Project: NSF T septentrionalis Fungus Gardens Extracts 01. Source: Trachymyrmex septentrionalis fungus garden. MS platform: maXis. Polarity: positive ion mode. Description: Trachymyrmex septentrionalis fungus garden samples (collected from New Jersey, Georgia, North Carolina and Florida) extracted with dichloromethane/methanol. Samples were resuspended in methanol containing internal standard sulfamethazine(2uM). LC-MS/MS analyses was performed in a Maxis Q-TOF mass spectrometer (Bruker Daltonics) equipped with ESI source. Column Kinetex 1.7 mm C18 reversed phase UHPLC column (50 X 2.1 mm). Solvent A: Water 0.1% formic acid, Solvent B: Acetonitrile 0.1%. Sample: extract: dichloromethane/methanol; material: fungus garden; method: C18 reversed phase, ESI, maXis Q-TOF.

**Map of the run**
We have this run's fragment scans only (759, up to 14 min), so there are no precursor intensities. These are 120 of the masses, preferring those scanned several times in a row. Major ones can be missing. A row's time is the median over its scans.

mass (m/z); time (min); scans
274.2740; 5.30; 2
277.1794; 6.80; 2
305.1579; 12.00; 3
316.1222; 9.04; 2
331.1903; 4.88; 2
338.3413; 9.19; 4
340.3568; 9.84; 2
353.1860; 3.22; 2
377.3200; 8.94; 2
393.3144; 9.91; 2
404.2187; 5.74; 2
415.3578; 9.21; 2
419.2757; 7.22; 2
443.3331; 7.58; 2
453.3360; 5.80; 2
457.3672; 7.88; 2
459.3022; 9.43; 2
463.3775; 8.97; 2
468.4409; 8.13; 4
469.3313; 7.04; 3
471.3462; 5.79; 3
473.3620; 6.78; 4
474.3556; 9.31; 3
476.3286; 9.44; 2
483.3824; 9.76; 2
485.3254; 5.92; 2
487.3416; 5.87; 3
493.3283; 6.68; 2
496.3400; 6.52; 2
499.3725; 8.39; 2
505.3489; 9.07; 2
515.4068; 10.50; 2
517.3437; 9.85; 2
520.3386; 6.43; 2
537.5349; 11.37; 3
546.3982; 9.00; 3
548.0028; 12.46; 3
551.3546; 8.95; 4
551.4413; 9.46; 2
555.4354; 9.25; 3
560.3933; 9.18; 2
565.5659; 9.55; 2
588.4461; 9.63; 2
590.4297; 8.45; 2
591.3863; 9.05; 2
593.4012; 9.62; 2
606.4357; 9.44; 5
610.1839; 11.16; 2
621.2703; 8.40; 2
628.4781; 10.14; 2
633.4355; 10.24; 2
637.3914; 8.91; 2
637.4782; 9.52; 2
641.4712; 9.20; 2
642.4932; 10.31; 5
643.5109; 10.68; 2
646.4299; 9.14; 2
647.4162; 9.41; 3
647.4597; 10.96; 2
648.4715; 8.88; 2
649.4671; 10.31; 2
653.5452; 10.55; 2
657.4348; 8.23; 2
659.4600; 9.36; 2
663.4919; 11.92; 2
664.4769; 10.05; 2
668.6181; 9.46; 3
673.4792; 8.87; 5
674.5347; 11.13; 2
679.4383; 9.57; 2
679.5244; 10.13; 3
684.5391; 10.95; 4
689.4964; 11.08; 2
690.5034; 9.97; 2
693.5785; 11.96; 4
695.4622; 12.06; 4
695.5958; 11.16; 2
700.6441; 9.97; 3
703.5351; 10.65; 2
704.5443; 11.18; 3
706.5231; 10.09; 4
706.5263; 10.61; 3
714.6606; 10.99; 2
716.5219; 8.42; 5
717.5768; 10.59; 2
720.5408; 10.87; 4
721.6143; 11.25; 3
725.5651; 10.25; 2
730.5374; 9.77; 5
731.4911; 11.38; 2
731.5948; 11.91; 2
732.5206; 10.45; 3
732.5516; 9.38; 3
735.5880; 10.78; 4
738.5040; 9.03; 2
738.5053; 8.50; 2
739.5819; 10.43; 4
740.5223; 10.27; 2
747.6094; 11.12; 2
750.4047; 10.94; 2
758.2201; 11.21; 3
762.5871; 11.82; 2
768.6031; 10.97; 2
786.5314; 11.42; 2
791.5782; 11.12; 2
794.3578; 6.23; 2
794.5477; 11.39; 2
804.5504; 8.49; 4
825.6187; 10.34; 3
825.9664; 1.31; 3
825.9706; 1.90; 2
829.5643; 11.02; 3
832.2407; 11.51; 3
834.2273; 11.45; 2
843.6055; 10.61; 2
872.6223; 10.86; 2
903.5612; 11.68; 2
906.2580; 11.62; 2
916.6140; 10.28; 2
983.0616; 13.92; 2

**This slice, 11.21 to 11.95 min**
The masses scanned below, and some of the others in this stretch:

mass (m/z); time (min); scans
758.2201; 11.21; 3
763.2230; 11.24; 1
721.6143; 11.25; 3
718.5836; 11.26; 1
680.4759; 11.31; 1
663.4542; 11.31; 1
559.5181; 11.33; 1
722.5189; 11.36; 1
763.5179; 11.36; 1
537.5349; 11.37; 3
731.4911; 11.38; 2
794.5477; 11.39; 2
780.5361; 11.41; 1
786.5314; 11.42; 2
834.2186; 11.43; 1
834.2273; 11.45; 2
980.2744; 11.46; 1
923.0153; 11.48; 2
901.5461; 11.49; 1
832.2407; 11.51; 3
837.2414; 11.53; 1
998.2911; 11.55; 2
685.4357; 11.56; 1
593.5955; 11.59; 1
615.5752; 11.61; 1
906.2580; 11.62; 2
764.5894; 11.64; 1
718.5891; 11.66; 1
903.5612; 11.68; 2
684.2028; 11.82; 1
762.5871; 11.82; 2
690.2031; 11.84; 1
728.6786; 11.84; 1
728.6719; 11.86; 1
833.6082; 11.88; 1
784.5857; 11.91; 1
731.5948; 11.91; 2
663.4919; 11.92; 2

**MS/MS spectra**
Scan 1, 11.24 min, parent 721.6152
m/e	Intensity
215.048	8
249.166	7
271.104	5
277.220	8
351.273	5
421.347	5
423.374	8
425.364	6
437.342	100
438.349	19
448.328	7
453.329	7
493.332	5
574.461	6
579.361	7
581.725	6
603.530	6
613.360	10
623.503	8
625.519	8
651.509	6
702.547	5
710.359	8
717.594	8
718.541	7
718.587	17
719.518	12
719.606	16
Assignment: Best ion formula, uncertain: C48H81O4+. This scan alone may not settle the call. (p = 0.84)

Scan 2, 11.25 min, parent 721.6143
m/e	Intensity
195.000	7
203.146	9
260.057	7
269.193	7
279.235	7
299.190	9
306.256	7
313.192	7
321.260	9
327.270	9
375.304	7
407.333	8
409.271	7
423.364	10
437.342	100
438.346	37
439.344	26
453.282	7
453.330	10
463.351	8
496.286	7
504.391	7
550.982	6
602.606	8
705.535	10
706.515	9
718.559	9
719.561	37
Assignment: Best ion formula, uncertain: C48H81O4+. (p = 0.57)

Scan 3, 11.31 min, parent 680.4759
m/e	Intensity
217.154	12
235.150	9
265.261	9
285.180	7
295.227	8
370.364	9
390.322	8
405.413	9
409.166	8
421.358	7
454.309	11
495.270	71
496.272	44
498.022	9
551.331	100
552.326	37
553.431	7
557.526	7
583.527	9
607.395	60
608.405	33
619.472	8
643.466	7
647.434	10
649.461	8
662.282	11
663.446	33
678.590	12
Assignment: Best ion formula, uncertain: C42H67NO4P+. This scan alone may not settle the call.

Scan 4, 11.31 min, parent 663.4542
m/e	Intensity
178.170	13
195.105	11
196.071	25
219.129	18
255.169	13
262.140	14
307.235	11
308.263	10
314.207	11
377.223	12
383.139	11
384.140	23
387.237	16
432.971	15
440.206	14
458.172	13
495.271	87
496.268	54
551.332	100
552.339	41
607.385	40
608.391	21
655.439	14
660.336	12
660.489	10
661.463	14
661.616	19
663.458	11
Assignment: Assigned product ions: 383.139 C22H24O4P+, 377.223 C22H34O3P+. The ion is C42H64O4P+. Some main peaks are unassigned, so the spectrum may be mixed.

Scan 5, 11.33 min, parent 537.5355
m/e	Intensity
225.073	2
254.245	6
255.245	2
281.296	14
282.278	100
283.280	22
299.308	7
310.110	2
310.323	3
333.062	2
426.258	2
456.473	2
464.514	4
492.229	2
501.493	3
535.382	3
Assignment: Tentatively N-[2-(hexadecanoylamino)ethyl]hexadecanamide, CCCCCCCCCCCCCCCC(=O)NCCNC(=O)CCCCCCCCCCCCCCC or a related isomer (C34H68N2O2, [M+H]+). This scan alone may not settle the call. (p = 0.70)

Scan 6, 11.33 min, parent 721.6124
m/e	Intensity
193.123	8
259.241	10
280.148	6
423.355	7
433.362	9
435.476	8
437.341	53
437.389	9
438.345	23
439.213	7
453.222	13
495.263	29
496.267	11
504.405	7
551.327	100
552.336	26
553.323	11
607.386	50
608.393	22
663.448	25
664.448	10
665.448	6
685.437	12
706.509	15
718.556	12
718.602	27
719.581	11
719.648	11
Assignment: Best ion formula, uncertain: C48H81O4+. Some main peaks are unassigned, so the spectrum may be mixed.

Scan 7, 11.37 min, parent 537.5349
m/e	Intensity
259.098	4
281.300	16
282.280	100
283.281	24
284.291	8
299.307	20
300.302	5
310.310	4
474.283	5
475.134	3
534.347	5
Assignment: Ion C34H69N2O2+, likely [M+H]+ of C34H68N2O2; structure open. This scan alone may not settle the call. (p = 0.93).
Possible structures for C34H68N2O2 [M+H]+ (probability): 0.45 N-[2-(hexadecanoylamino)ethyl]hexadecanamide, CCCCCCCCCCCCCCCC(=O)NCCNC(=O)CCCCCCCCCCCCCCC | 0.55 not listed

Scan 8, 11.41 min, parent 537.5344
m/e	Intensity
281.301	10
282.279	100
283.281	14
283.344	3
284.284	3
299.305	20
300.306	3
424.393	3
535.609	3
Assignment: Tentatively N-[2-(hexadecanoylamino)ethyl]hexadecanamide, CCCCCCCCCCCCCCCC(=O)NCCNC(=O)CCCCCCCCCCCCCCC or a related isomer (C34H68N2O2, [M+H]+). (p = 0.53) Class: Fatty Acyls. This scan alone may not settle the call.

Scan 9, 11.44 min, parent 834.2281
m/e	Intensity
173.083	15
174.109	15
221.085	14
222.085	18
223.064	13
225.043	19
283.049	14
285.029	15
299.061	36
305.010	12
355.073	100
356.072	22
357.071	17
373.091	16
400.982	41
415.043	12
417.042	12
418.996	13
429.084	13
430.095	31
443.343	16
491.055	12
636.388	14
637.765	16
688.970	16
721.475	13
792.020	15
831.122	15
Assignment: Reads as siloxane background ion. This scan alone may not settle the call. (p = 0.93)

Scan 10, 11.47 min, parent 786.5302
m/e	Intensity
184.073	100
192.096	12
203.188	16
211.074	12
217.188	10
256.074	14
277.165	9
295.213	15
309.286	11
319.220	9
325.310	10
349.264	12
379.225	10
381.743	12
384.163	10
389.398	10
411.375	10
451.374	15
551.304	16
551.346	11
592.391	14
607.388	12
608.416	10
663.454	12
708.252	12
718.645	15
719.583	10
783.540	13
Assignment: Best ion formula, uncertain: C42H77NO10P+. This scan alone may not settle the call. (p = 0.88)

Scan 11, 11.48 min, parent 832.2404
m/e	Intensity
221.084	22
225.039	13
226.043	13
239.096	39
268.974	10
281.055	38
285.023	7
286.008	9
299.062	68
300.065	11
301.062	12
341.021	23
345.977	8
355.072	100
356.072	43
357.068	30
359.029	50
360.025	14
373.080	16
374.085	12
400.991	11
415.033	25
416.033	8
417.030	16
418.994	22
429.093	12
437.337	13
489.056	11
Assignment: Reads as siloxane background ion. (p = 0.95)

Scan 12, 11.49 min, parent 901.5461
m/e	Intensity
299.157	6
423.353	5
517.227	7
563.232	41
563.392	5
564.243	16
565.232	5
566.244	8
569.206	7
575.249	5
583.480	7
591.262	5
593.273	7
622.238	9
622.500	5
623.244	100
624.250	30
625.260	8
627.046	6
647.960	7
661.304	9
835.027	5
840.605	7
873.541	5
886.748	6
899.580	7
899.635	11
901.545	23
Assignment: Ion C55H73N4O7+, likely [M+H]+ of C55H72N4O7; structure open.

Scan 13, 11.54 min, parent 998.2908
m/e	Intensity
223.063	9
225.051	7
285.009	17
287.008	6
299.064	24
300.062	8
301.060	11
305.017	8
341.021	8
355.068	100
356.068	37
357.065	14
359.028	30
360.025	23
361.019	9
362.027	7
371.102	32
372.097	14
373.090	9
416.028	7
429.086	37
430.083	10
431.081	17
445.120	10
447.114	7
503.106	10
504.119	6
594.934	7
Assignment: Reads as siloxane background ion. (p = 0.95)

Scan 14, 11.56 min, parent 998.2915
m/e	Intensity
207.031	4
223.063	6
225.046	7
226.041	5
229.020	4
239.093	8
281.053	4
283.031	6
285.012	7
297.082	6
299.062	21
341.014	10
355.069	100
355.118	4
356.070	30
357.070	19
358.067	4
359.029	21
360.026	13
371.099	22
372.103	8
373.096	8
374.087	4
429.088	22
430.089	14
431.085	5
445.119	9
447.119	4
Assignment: Reads as siloxane background ion. (p = 0.95)

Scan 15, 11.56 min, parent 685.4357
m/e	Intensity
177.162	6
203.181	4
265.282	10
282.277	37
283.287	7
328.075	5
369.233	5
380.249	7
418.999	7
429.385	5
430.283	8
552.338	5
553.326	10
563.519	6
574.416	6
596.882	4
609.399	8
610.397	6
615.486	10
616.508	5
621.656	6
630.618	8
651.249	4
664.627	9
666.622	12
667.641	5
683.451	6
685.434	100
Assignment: Best ion formula, uncertain: C42H63NaO4P+. Another ion of the same compound would help confirm this.

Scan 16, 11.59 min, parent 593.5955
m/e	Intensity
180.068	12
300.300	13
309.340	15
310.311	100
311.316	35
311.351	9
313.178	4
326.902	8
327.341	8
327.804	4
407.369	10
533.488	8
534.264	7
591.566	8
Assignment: Tentatively CCCCCCCCCCCCCCCCCC(=O)NCCNC(=O)CCCCCCCCCCCCCCCCC or a related isomer (C38H76N2O2, [M+H]+). (p = 0.58)

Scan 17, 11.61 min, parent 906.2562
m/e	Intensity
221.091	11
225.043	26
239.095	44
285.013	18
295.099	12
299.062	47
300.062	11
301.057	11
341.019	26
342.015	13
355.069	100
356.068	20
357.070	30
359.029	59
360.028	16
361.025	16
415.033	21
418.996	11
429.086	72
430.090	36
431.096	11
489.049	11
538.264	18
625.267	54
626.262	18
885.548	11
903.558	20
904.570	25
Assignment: Reads as siloxane background ion. (p = 0.95)

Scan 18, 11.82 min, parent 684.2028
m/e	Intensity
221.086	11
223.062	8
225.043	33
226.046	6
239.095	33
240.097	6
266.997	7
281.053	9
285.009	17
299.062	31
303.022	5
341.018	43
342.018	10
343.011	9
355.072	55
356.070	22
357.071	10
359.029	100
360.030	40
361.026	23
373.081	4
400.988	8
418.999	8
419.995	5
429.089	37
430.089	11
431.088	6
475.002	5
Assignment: Reads as siloxane background ion. (p = 0.95)

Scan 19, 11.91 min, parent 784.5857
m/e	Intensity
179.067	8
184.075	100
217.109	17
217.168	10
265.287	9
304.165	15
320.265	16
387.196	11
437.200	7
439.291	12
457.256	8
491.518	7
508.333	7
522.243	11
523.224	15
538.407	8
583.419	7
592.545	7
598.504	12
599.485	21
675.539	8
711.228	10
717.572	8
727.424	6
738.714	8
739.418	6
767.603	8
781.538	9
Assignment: Ion C44H83NO8P+, likely [M+H]+ of C44H82NO8P; structure open. (p = 0.80) Class: Glycerophospholipids.

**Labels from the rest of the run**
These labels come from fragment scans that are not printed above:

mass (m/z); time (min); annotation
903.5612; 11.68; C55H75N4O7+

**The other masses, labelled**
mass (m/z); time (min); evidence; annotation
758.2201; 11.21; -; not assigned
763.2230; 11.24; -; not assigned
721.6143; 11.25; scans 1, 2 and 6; tentatively C48H81O4+
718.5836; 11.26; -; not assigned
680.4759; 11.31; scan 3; tentatively C42H67NO4P+
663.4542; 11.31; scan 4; probably C42H64O4P+ (the spectrum may be mixed)
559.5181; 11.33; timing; probably [M+Na]+ of the molecule that gives 537.5349 (tentatively N-[2-(hexadecanoylamino)ethyl]hexadecanamide or an isomer), usually a lab contaminant
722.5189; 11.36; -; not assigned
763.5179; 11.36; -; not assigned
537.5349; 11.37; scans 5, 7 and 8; tentatively N-[2-(hexadecanoylamino)ethyl]hexadecanamide or an isomer, C34H68N2O2 [M+H]+, usually a lab contaminant
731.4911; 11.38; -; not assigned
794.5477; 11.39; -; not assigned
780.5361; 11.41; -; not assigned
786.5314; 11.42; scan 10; tentatively C42H77NO10P+
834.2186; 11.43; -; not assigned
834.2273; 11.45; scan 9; probably a siloxane background ion
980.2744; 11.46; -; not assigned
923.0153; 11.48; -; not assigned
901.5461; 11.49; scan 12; probably C55H72N4O7 [M+H]+
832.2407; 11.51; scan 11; probably a siloxane background ion
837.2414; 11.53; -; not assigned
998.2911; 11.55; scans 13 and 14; probably a siloxane background ion
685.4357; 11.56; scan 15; tentatively C42H63NaO4P+
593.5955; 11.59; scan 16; tentatively CCCCCCCCCCCCCCCCCC(=O)NCCNC(=O)CCCCCCCCCCCCCCCCC or an isomer, C38H76N2O2 [M+H]+, usually a lab contaminant
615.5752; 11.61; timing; probably [M+Na]+ of the molecule that gives 593.5955 (C38H76N2O2), usually a lab contaminant
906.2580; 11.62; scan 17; probably a siloxane background ion
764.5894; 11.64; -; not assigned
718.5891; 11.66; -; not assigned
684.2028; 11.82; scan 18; probably a siloxane background ion
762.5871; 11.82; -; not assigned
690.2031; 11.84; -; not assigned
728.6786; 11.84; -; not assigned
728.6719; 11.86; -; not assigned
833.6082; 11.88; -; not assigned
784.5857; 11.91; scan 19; probably C44H82NO8P [M+H]+
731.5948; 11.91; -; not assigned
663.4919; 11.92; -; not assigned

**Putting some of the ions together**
- At 11.37 min, 2 masses probably come from one molecule, tentatively N-[2-(hexadecanoylamino)ethyl]hexadecanamide or an isomer (C34H68N2O2), usually a lab contaminant: 537.5349 [M+H]+ and 559.5181 [M+Na]+.
- At 11.59 min, 2 masses probably come from one molecule, tentatively CCCCCCCCCCCCCCCCCC(=O)NCCNC(=O)CCCCCCCCCCCCCCCCC or an isomer (C38H76N2O2), usually a lab contaminant: 593.5955 [M+H]+ and 615.5752 [M+Na]+.